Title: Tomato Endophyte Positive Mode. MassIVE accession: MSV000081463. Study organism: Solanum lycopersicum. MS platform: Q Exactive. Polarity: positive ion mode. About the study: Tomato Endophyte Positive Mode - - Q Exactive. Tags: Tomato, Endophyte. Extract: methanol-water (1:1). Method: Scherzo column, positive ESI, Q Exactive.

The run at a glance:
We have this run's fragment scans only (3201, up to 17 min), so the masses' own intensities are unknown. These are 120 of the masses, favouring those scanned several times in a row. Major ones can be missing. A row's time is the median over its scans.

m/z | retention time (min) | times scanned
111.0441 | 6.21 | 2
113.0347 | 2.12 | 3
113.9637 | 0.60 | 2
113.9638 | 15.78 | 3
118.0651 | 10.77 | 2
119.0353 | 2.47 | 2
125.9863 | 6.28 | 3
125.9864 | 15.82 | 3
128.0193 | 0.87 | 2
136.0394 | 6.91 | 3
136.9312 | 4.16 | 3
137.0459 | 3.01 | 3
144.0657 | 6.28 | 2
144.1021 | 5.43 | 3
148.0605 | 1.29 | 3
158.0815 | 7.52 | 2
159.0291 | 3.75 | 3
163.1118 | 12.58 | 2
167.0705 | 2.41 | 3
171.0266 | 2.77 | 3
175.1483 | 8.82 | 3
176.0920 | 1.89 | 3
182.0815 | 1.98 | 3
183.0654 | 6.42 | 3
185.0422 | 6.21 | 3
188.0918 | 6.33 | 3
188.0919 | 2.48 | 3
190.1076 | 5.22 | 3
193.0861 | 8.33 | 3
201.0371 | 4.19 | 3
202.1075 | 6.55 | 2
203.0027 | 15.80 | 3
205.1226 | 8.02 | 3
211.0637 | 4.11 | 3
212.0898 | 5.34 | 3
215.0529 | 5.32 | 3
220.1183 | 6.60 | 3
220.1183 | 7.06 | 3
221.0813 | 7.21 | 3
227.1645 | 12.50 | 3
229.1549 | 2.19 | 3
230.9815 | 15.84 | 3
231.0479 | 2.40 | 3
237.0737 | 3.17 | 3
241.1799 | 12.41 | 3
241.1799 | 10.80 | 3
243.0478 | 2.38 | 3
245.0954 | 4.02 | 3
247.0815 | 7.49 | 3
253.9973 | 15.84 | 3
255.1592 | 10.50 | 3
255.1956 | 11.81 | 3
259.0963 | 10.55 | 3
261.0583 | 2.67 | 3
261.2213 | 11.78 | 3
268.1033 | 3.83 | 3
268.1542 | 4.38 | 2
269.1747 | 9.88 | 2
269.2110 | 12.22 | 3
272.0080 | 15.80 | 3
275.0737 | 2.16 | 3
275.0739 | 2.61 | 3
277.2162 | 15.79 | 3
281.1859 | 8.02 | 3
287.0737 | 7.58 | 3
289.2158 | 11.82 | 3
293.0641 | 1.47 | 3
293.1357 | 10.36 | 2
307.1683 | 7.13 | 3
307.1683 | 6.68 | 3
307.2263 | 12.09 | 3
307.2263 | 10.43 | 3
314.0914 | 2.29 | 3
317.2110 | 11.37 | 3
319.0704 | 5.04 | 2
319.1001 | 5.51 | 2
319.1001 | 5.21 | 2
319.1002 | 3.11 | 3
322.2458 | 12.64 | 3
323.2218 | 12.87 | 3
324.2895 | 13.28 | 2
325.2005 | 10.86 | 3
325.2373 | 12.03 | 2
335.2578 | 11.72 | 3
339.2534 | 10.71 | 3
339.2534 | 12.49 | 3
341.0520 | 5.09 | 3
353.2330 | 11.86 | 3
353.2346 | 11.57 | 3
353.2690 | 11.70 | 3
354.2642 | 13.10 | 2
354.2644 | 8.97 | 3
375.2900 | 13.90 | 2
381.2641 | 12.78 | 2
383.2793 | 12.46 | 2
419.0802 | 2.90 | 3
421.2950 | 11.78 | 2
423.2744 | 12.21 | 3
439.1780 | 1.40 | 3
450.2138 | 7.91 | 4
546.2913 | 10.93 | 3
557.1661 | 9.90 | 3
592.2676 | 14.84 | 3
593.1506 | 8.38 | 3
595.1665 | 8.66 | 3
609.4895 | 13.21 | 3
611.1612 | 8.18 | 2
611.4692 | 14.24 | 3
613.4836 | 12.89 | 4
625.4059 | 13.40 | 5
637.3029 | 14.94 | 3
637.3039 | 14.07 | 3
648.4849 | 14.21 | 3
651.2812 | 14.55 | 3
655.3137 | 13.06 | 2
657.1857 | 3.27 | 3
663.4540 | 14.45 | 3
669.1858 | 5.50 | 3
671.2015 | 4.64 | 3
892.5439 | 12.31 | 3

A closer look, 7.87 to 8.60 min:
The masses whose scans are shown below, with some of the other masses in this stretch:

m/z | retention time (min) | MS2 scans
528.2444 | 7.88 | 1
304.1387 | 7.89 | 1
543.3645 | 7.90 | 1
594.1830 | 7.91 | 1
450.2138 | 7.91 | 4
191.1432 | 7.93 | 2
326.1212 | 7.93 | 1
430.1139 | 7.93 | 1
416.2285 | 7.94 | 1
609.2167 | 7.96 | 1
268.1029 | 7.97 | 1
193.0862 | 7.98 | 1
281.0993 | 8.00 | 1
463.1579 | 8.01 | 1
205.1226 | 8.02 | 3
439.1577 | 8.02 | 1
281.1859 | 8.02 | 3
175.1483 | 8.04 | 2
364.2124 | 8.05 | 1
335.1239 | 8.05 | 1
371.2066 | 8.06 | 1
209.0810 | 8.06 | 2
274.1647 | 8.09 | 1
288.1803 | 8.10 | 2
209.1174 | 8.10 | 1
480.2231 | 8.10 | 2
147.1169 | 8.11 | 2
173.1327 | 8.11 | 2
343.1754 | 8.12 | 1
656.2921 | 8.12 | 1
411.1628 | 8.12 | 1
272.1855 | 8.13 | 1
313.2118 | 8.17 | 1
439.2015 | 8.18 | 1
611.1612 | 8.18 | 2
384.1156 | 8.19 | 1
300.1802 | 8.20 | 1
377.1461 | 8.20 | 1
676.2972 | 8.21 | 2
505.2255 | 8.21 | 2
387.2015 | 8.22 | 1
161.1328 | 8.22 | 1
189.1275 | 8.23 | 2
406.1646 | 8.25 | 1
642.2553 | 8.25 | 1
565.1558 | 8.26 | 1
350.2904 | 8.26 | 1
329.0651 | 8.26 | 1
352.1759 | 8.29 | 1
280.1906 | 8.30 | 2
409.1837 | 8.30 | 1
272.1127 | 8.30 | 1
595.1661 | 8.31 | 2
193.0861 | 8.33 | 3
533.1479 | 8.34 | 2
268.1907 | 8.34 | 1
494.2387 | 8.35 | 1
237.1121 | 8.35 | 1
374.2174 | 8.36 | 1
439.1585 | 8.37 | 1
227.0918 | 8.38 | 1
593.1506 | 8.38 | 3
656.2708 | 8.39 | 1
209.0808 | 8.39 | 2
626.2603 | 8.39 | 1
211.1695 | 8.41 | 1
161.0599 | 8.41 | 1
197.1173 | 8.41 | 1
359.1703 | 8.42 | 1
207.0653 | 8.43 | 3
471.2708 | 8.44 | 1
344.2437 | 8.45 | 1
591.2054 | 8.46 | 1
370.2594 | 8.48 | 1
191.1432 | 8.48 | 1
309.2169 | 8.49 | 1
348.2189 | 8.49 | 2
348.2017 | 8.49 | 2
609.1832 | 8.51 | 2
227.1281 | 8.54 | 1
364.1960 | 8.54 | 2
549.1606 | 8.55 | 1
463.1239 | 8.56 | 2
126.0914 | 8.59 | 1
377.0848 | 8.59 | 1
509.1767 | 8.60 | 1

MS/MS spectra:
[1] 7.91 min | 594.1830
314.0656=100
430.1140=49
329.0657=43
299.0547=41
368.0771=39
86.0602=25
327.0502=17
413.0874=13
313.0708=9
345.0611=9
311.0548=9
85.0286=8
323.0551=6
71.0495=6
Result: Ion formula C27H32NO14+; adduct and structure open.
Peaks:
430.1140 = C21H20NO9+
413.0874 = C21H17O9+
368.0771 = C19H14NO7+
345.0611 = C17H13O8+
329.0657 = C17H13O7+
327.0502 = C17H11O7+
323.0551 = C18H11O6+
314.0656 = C16H12NO6+
313.0708 = C17H13O6+
311.0548 = C17H11O6+
299.0547 = C16H11O6+
86.0602 = C4H8NO+
85.0286 = C4H5O2+
71.0495 = C4H7O+

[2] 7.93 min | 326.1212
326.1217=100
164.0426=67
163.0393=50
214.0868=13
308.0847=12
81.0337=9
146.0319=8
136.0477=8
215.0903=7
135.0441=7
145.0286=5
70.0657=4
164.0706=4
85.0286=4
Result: Ion formula C13H21NNaO7+; adduct and structure open. This ion alone may not settle the call.

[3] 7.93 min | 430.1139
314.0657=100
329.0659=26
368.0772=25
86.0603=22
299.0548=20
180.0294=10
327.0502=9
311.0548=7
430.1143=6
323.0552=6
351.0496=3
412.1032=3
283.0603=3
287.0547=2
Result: Tentative composition C21H20NO9+.
Peaks:
430.1143 = precursor
368.0772 = C19H14NO7+ (loss of C2H6O2)
329.0659 = C17H13O7+
327.0502 = C17H11O7+
323.0552 = C18H11O6+
314.0657 = C16H12NO6+
311.0548 = C17H11O6+
299.0548 = C16H11O6+
180.0294 = C8H6NO4+
86.0603 = C4H8NO+

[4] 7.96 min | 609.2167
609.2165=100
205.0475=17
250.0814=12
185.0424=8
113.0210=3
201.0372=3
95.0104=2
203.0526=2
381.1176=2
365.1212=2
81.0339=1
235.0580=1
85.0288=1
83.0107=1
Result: C27H38NaO14+; most likely C27H38O14 as [M+Na]+. No structure assigned.
Peaks:
609.2165 = precursor
365.1212 = C16H22NaO8+
250.0814 = C11H15NaO5+•
235.0580 = C10H12NaO5+
205.0475 = C9H10NaO4+
203.0526 = C6H12NaO6+
201.0372 = C6H10NaO6+
185.0424 = C6H10NaO5+
113.0210 = C3H6NaO3+
95.0104 = C3H4NaO2+
85.0288 = C4H5O2+
83.0107 = C2H4NaO2+
81.0339 = C5H5O+

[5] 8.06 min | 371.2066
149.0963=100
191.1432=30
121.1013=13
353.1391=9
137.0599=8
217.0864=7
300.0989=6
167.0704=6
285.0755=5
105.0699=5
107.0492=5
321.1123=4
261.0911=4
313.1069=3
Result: C19H31O7+; most likely C19H30O7 as [M+H]+. No structure assigned.
Peaks:
191.1432 = C13H19O+
167.0704 = C9H11O3+
149.0963 = C10H13O+
137.0599 = C8H9O2+
107.0492 = C7H7O+
105.0699 = C8H9+

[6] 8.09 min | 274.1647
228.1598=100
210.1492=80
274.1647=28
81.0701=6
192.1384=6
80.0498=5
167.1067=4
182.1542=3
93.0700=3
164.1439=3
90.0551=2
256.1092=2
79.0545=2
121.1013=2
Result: C13H24NO5+; most likely C13H23NO5 as [M+H]+. No structure assigned.
Peaks:
274.1647 = precursor
228.1598 = C12H22NO3+ (loss of CH2O2)
210.1492 = C12H20NO2+ (loss of CH2O2 + H2O)
192.1384 = C12H18NO+
81.0701 = C6H9+
80.0498 = C5H6N+

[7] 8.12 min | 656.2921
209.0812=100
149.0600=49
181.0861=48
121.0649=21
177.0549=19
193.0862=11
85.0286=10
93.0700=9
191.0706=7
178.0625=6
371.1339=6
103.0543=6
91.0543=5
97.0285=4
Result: C31H46NO14+; most likely C31H42O14 as [M+NH4]+. No structure assigned.
Peaks:
371.1339 = C17H23O9+
209.0812 = C11H13O4+
193.0862 = C11H13O3+
191.0706 = C11H11O3+
181.0861 = C10H13O3+
177.0549 = C10H9O3+
149.0600 = C9H9O2+
121.0649 = C8H9O+
103.0543 = C8H7+
93.0700 = C7H9+
91.0543 = C7H7+
85.0286 = C4H5O2+

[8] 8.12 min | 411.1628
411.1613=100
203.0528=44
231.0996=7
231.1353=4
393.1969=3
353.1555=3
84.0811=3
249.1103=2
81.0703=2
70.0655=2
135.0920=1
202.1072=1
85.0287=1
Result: C18H28NaO9+; most likely C18H28O9 as [M+Na]+. No structure assigned.
Possible structures for C18H28O9 [M+Na]+ (probability):
0.10 beta-Glucopyranosyl-11-hydroxyjasmonic acid, CC(C=CCC1C(=O)CCC1CC(=O)O)OC1OC(CO)C(O)C(O)C1O
0.08 CC=CC(CC1C(=O)CCC1CC(=O)O)OC1OC(CO)C(O)C(O)C1O
0.82 not listed
Peaks:
411.1613 = precursor
249.1103 = C12H18NaO4+
231.1353 = C13H20NaO2+
231.0996 = C12H16NaO3+
203.0528 = C6H12NaO6+
81.0703 = C6H9+

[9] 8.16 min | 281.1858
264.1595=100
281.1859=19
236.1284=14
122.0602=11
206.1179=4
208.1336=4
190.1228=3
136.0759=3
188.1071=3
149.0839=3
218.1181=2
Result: Ion formula C15H25N2O3+; adduct and structure open.
Peaks:
281.1859 = precursor
264.1595 = C15H22NO3+ (loss of NH3)
236.1284 = C13H18NO3+ (loss of C2H7N)
122.0602 = C7H8NO+

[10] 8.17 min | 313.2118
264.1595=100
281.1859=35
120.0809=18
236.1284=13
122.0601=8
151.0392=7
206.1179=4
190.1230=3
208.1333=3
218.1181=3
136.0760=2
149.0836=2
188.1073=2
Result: Losses from the precursor: CH4O to 281.1859. Fragments with one fitting formula: 122.0601 C7H8NO+, 120.0809 C8H10N+. Often a marker: 120.0809 (phenylalanine immonium); isomers are possible. Ranked ion formulas (unconfirmed): C16H29N2O4+ 0.41.

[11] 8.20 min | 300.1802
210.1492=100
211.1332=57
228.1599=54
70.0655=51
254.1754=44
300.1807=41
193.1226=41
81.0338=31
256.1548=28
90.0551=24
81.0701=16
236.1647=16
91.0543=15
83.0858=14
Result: Ion formula C15H26NO5+; adduct and structure open.
Peaks:
300.1807 = precursor
256.1548 = C13H22NO4+ (loss of C2H4O)
254.1754 = C14H24NO3+ (loss of CH2O2)
236.1647 = C14H22NO2+ (loss of CH2O2 + H2O)
228.1599 = C12H22NO3+ (loss of C3H4O2)
211.1332 = C12H19O3+ (loss of C3H7NO2)
210.1492 = C12H20NO2+ (loss of C3H6O3)
193.1226 = C12H17O2+
91.0543 = C7H7+
90.0551 = C3H8NO2+
83.0858 = C6H11+
81.0701 = C6H9+
81.0338 = C5H5O+
70.0655 = C4H8N+

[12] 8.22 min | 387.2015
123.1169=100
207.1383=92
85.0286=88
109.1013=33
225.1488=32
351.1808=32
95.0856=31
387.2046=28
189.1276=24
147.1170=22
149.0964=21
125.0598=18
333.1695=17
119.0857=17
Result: Ion formula C19H31O8+; adduct and structure open.
Peaks:
387.2046 = precursor
351.1808 = C19H27O6+ (loss of 2 H2O)
333.1695 = C19H25O5+ (loss of 3 H2O)
225.1488 = C13H21O3+
207.1383 = C13H19O2+
189.1276 = C13H17O+
149.0964 = C10H13O+
147.1170 = C11H15+
125.0598 = C7H9O2+
123.1169 = C9H15+
119.0857 = C9H11+
109.1013 = C8H13+
95.0856 = C7H11+
85.0286 = C4H5O2+

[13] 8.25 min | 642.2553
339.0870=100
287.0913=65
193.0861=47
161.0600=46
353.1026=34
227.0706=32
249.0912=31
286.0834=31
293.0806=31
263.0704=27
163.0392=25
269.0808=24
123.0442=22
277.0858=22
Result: C33H40NO12+; most likely C33H36O12 as [M+NH4]+. No structure assigned.
Peaks:
353.1026 = C20H17O6+
339.0870 = C19H15O6+
293.0806 = C18H13O4+
287.0913 = C16H15O5+
286.0834 = C16H14O5+•
277.0858 = C18H13O3+
269.0808 = C16H13O4+
263.0704 = C17H11O3+
249.0912 = C17H13O2+
227.0706 = C14H11O3+
193.0861 = C11H13O3+
163.0392 = C9H7O3+
161.0600 = C10H9O2+
123.0442 = C7H7O2+

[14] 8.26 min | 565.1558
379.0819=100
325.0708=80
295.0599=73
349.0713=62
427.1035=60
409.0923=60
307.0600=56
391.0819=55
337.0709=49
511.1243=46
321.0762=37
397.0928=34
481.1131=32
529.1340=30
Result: [M+H]+, C26H28O14, O=c1cc(-c2ccc(O)cc2)oc2c(C3OC(CO)C(O)C(O)C3O)c(O)c(C3OCC(O)C(O)C3O)c(O)c12, Isoschaftoside [level 2] The spectrum does not separate it from Schaftoside (O=c1cc(-c2ccc(O)cc2)oc2c(C3OCC(O)C(O)C3O)c(O)c(C3OC(CO)C(O)C(O)C3O)c(O)c12).
Peaks:
529.1340 = C26H25O12+ (loss of 2 H2O)
511.1243 = C26H23O11+ (loss of 3 H2O)
481.1131 = C25H21O10+
427.1035 = C22H19O9+
397.0928 = C21H17O8+
337.0709 = C19H13O6+
325.0708 = C18H13O6+
321.0762 = C19H13O5+
307.0600 = C18H11O5+
295.0599 = C17H11O5+

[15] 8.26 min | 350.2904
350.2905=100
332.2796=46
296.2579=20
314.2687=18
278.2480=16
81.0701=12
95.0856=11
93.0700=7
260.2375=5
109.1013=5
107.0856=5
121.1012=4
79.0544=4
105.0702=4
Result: C18H40NO5+; most likely C18H39NO5 as [M+H]+. No structure assigned.
Peaks:
350.2905 = precursor
332.2796 = C18H38NO4+ (loss of H2O)
314.2687 = C18H36NO3+ (loss of 2 H2O)
296.2579 = C18H34NO2+ (loss of 3 H2O)
278.2480 = C18H32NO+
260.2375 = C18H30N+
109.1013 = C8H13+
107.0856 = C8H11+
105.0702 = C8H9+
95.0856 = C7H11+
93.0700 = C7H9+
81.0701 = C6H9+
79.0544 = C6H7+

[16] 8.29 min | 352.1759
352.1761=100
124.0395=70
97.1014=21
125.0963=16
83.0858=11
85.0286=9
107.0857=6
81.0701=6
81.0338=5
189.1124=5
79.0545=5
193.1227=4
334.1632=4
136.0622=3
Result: Best formula C18H25NO6 as [M+H]+; not identified further.
Peaks:
352.1761 = precursor
193.1227 = C12H17O2+
189.1124 = C9H17O4+
125.0963 = C8H13O+
124.0395 = C6H6NO2+
107.0857 = C8H11+
97.1014 = C7H13+
85.0286 = C4H5O2+
83.0858 = C6H11+
81.0701 = C6H9+
81.0338 = C5H5O+
79.0545 = C6H7+

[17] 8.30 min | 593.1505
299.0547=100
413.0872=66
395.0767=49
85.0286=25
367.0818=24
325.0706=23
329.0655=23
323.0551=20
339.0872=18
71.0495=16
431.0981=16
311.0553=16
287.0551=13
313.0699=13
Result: Ion formula C27H29O15+; adduct and structure open.
Peaks:
431.0981 = C21H19O10+
413.0872 = C21H17O9+
395.0767 = C21H15O8+
367.0818 = C20H15O7+
339.0872 = C19H15O6+
329.0655 = C17H13O7+
325.0706 = C18H13O6+
323.0551 = C18H11O6+
313.0699 = C17H13O6+
311.0553 = C17H11O6+
299.0547 = C16H11O6+
287.0551 = C15H11O6+
85.0286 = C4H5O2+
71.0495 = C4H7O+

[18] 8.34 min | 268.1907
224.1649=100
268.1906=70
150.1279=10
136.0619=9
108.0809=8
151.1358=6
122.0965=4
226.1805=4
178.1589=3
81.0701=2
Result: Ion formula C15H26NO3+; adduct and structure open.
Peaks:
268.1906 = precursor
224.1649 = C13H22NO2+ (loss of C2H4O)
150.1279 = C10H16N+
122.0965 = C8H12N+
108.0809 = C7H10N+

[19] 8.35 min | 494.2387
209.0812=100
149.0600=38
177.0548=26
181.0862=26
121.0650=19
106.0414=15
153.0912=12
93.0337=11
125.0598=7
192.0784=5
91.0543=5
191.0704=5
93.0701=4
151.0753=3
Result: C25H36NO9+; most likely C25H32O9 as [M+NH4]+. No structure assigned.
Possible structures for C25H32O9 [M+NH4]+ (probability):
0.12 COc1cc(C(OC(C)=O)C(C)Oc2c(OC)cc(C=CCO)cc2OC)cc(OC)c1OC
0.88 not listed
Peaks:
209.0812 = C11H13O4+
191.0704 = C11H11O3+
181.0862 = C10H13O3+
177.0548 = C10H9O3+
153.0912 = C9H13O2+
149.0600 = C9H9O2+
125.0598 = C7H9O2+
121.0650 = C8H9O+
106.0414 = C7H6O+•
93.0337 = C6H5O+
91.0543 = C7H7+

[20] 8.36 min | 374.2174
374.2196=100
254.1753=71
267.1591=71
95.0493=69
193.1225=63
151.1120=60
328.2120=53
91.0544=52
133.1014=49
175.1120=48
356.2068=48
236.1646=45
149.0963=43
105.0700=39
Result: C18H32NO7+; most likely C18H31NO7 as [M+H]+. No structure assigned.
Peaks:
374.2196 = precursor
356.2068 = C18H30NO6+ (loss of H2O)
328.2120 = C17H30NO5+ (loss of CH2O2)
267.1591 = C15H23O4+
254.1753 = C14H24NO3+
236.1646 = C14H22NO2+
193.1225 = C12H17O2+
175.1120 = C12H15O+
151.1120 = C10H15O+
149.0963 = C10H13O+
133.1014 = C10H13+
105.0700 = C8H9+
95.0493 = C6H7O+
91.0544 = C7H7+

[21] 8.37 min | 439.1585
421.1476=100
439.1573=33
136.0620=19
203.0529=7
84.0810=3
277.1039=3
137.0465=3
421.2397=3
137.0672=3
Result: Tentative composition C19H28NaO10+.
Peaks:
439.1573 = precursor
421.1476 = C19H26NaO9+ (loss of H2O)
203.0529 = C6H12NaO6+

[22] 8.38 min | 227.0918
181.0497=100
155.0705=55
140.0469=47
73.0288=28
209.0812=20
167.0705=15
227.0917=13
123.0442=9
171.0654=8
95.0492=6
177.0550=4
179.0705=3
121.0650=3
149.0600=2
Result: [M+H]+ of C11H14O5, probably COc1cc(C(=O)CCO)cc(OC)c1O.
Possible structures for C11H14O5 [M+H]+ (probability):
0.73 COc1cc(C(=O)CCO)cc(OC)c1O
0.27 not listed
Peaks:
227.0917 = precursor
209.0812 = C11H13O4+ (loss of H2O)
181.0497 = C9H9O4+ (loss of C2H6O)
171.0654 = C8H11O4+ (loss of C3H4O)
167.0705 = C9H11O3+ (loss of C2H4O2)
155.0705 = C8H11O3+ (*c1cc(OC)c(O)c(OC)c1)
140.0469 = C7H8O3+•
123.0442 = C7H7O2+
95.0492 = C6H7O+
73.0288 = C3H5O2+

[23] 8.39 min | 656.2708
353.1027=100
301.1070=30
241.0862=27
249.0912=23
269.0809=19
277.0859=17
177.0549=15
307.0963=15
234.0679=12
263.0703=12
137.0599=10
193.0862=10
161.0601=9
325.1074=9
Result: C34H42NO12+; most likely C34H38O12 as [M+NH4]+. No structure assigned.
Peaks:
353.1027 = C20H17O6+
325.1074 = C19H17O5+
307.0963 = C19H15O4+
301.1070 = C17H17O5+
277.0859 = C18H13O3+
269.0809 = C16H13O4+
263.0703 = C17H11O3+
249.0912 = C17H13O2+
241.0862 = C15H13O3+
234.0679 = C16H10O2+•
193.0862 = C11H13O3+
177.0549 = C10H9O3+
161.0601 = C10H9O2+
137.0599 = C8H9O2+

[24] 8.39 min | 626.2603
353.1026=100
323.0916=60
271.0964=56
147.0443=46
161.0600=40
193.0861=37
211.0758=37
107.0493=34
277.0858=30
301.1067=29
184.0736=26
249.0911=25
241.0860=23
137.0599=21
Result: Ranked ion formulas (unconfirmed): C33H40NO11+ 0.51. If C33H40NO11+: assigned ions: 353.1026 C20H17O6+, 323.0916 C19H15O5+, 301.1067 C17H17O5+, 277.0858 C18H13O3+, 271.0964 C16H15O4+, 249.0911 C17H13O2+, 241.0860 C15H13O3+, 211.0758 C14H11O2+, 193.0861 C11H13O3+, 161.0600 C10H9O2+, 147.0443 C9H7O2+, 137.0599 C8H9O2+, 107.0493 C7H7O+.

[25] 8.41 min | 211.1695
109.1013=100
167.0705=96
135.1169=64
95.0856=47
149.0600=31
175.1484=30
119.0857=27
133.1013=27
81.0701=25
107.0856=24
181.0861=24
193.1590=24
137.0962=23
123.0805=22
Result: C13H23O2+; most likely C13H22O2 as [M+H]+. No structure assigned.
Peaks:
193.1590 = C13H21O+ (loss of H2O)
175.1484 = C13H19+ (loss of 2 H2O)
137.0962 = C9H13O+ (loss of C4H10O)
135.1169 = C10H15+ (loss of C3H8O2)
133.1013 = C10H13+
123.0805 = C8H11O+ (loss of C5H12O)
109.1013 = C8H13+
107.0856 = C8H11+
95.0856 = C7H11+
81.0701 = C6H9+

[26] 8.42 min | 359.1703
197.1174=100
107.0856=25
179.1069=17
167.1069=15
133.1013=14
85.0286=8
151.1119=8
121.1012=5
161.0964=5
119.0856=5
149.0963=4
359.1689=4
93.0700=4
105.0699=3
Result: C17H27O8+; most likely C17H26O8 as [M+H]+. No structure assigned.
Peaks:
359.1689 = precursor
197.1174 = C11H17O3+
179.1069 = C11H15O2+
167.1069 = C10H15O2+
161.0964 = C11H13O+
151.1119 = C10H15O+
149.0963 = C10H13O+
133.1013 = C10H13+
119.0856 = C9H11+
107.0856 = C8H11+
85.0286 = C4H5O2+

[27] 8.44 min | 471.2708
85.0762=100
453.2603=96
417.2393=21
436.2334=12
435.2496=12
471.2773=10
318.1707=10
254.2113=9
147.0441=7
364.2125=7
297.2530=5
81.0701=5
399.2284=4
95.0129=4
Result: Tentative composition C23H39N2O8+.
Peaks:
453.2603 = C23H37N2O7+ (loss of H2O)
436.2334 = C23H34NO7+ (loss of H2O + NH3)
435.2496 = C23H35N2O6+ (loss of 2 H2O)
417.2393 = C23H33N2O5+ (loss of 3 H2O)
399.2284 = C23H31N2O4+
364.2125 = C20H30NO5+
297.2530 = C17H33N2O2+
254.2113 = C15H28NO2+
147.0441 = C9H7O2+
95.0129 = C5H3O2+
85.0762 = C4H9N2+
81.0701 = C6H9+

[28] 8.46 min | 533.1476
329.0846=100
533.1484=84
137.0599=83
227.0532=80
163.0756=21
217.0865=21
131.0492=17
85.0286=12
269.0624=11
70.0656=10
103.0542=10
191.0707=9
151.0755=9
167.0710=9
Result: Fragments with one fitting formula: 167.0710 C9H11O3+, 103.0542 C8H7+, 85.0286 C4H5O2+, 70.0656 C4H8N+.

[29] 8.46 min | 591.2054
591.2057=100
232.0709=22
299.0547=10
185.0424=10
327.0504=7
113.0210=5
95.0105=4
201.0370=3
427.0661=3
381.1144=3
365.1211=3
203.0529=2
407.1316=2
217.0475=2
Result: Tentatively COc1cc(C(O)C(CO)Oc2c(OC)cc(C=CCOC3OC(CO)C(O)C(O)C3O)cc2OC)ccc1O or a related isomer (C27H36O13, [M+Na]+).
Peaks:
591.2057 = precursor
407.1316 = C18H24NaO9+
381.1144 = C16H22NaO9+
365.1211 = C16H22NaO8+
299.0547 = C16H11O6+
232.0709 = C11H13NaO4+•
217.0475 = C10H10NaO4+
203.0529 = C6H12NaO6+
201.0370 = C6H10NaO6+
185.0424 = C6H10NaO5+
113.0210 = C3H6NaO3+
95.0105 = C3H4NaO2+

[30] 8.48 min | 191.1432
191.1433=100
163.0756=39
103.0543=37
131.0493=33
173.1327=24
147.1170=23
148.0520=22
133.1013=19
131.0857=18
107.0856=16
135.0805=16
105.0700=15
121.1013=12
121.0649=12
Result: Ion formula C13H19O+; adduct and structure open.
Peaks:
191.1433 = precursor
173.1327 = C13H17+ (loss of H2O)
147.1170 = C11H15+ (loss of C2H4O)
135.0805 = C9H11O+ (loss of C4H8)
133.1013 = C10H13+ (loss of C3H6O)
131.0857 = C10H11+ (loss of C3H8O)
121.0649 = C8H9O+ (loss of C5H10)
107.0856 = C8H11+ (loss of C5H8O)
105.0700 = C8H9+ (loss of C5H10O)
103.0543 = C8H7+ (loss of C5H12O)

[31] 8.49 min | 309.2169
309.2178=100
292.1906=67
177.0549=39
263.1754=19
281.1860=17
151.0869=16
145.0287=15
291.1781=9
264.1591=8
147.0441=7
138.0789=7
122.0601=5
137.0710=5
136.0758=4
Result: Losses from the precursor: NH3 to 292.1906, C2H4 to 281.1860, C2H7N to 264.1591, C2H6O to 263.1754. Fragments with one fitting formula: 151.0869 C8H11N2O+, 137.0710 C7H9N2O+, 136.0758 C8H10NO+, 122.0601 C7H8NO+.

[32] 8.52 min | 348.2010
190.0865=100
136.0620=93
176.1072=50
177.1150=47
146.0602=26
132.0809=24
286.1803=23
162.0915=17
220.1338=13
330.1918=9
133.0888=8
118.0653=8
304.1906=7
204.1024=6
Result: Tentative composition C16H30NO7+. This ion alone may not settle the call.
Peaks:
330.1918 = C16H28NO6+ (loss of H2O)
220.1338 = C13H18NO2+
190.0865 = C11H12NO2+
177.1150 = C11H15NO+•
176.1072 = C11H14NO+
162.0915 = C10H12NO+

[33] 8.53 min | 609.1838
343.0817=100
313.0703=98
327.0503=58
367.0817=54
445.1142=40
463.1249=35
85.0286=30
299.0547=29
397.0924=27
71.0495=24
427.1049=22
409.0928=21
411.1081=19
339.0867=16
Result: Tentatively COc1cc2oc(-c3ccc(O)c(O)c3)cc(=O)c2c(O)c1C1OC(CO)C(O)C(O)C1OC1OC(C)C(O)C(O)C1O or a related isomer (C28H32O15, [M+H]+).
Peaks:
463.1249 = C22H23O11+
445.1142 = C22H21O10+
427.1049 = C22H19O9+
411.1081 = C22H19O8+
397.0924 = C21H17O8+
367.0817 = C20H15O7+
343.0817 = C18H15O7+
339.0867 = C19H15O6+
327.0503 = C17H11O7+
313.0703 = C17H13O6+
299.0547 = C16H11O6+
85.0286 = C4H5O2+
71.0495 = C4H7O+

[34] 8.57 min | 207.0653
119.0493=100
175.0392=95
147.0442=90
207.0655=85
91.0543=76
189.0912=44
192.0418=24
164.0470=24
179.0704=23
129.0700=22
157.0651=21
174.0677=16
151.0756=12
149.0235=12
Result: Ion formula C11H11O4+; adduct and structure open.
Peaks:
207.0655 = precursor
192.0418 = C10H8O4+•
179.0704 = C10H11O3+ (loss of CO)
175.0392 = C10H7O3+ (loss of CH4O)
164.0470 = C9H8O3+•
151.0756 = C9H11O2+ (loss of C2O2)
149.0235 = C8H5O3+ (loss of C3H6O)
147.0442 = C9H7O2+ (loss of C2H4O2)
129.0700 = C10H9+ (loss of CH2O4)
119.0493 = C8H7O+ (loss of C3H4O3)
91.0543 = C7H7+

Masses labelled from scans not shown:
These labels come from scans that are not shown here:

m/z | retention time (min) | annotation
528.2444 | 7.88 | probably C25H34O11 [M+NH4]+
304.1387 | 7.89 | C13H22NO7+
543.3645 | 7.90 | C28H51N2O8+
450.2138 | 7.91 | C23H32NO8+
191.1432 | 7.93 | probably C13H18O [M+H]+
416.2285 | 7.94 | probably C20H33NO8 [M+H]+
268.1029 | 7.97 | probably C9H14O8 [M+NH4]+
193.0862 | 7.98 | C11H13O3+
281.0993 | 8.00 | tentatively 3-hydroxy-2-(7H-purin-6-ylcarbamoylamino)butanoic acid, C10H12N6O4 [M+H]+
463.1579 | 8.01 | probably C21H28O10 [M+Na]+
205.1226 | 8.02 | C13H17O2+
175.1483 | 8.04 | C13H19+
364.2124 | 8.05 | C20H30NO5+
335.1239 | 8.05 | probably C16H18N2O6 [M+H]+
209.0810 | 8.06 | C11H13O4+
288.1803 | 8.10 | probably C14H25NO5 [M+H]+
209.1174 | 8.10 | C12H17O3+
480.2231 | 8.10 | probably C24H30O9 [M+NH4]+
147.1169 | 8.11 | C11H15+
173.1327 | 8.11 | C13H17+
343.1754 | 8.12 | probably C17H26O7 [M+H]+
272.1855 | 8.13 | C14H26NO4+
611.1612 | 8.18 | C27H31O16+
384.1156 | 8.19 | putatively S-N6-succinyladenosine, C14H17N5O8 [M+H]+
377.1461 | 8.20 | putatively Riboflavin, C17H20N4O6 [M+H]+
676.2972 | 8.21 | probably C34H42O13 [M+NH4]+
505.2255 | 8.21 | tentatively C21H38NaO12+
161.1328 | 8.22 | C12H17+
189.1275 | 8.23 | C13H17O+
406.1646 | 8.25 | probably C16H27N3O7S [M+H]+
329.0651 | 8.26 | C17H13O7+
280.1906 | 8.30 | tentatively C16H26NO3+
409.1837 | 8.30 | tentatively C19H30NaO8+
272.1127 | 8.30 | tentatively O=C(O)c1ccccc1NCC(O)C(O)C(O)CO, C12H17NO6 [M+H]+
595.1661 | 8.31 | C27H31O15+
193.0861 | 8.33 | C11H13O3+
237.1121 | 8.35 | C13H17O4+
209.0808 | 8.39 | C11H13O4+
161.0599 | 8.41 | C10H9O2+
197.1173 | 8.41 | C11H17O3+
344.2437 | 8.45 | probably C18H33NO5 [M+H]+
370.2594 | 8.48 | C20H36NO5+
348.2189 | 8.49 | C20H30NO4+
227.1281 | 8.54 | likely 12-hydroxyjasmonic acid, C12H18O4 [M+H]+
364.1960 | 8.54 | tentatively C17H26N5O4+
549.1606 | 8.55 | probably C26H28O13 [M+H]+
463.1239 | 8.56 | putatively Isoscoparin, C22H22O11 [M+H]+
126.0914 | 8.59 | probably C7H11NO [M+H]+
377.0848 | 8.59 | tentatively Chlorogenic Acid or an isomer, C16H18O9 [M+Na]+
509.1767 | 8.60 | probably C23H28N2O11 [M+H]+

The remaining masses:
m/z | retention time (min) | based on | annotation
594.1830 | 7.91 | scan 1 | C27H32NO14+
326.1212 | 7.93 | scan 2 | probably C13H21NNaO7+
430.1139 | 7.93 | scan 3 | tentatively C21H20NO9+
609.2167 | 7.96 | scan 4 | probably C27H38O14 [M+Na]+
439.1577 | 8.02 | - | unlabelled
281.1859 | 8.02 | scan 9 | C15H25N2O3+
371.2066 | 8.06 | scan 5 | probably C19H30O7 [M+H]+
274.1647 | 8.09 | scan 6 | probably C13H23NO5 [M+H]+
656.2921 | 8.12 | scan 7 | probably C31H42O14 [M+NH4]+
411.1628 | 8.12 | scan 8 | probably C18H28O9 [M+Na]+
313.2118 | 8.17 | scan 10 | unlabelled
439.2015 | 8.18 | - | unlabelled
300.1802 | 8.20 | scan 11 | C15H26NO5+
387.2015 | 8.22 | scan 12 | C19H31O8+
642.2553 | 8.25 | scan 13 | probably C33H36O12 [M+NH4]+
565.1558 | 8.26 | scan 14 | putatively Isoschaftoside or an isomer, C26H28O14 [M+H]+
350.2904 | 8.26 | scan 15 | probably C18H39NO5 [M+H]+
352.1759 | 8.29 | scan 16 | probably C18H25NO6 [M+H]+
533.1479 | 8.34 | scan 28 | unlabelled
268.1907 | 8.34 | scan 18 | C15H26NO3+
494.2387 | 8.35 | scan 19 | probably C25H32O9 [M+NH4]+
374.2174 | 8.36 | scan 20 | probably C18H31NO7 [M+H]+
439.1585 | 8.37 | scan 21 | tentatively C19H28NaO10+
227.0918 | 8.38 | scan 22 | likely COc1cc(C(=O)CCO)cc(OC)c1O, C11H14O5 [M+H]+
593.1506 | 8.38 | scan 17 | C27H29O15+
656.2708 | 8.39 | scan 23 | probably C34H38O12 [M+NH4]+
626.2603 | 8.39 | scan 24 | unlabelled
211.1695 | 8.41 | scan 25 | probably C13H22O2 [M+H]+
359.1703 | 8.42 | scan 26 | probably C17H26O8 [M+H]+
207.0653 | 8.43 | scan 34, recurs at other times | C11H11O4+ (perhaps background, or a peak's tail)
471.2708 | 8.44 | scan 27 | tentatively C23H39N2O8+
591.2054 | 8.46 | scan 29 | tentatively COc1cc(C(O)C(CO)Oc2c(OC)cc(C=CCOC3OC(CO)C(O)C(O)C3O)cc2OC)ccc1O or an isomer, C27H36O13 [M+Na]+
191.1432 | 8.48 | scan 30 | C13H19O+
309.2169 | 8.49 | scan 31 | unlabelled
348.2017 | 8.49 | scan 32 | tentatively C16H30NO7+
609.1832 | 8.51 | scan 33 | tentatively COc1cc2oc(-c3ccc(O)c(O)c3)cc(=O)c2c(O)c1C1OC(CO)C(O)C(O)C1OC1OC(C)C(O)C(O)C1O or an isomer, C28H32O15 [M+H]+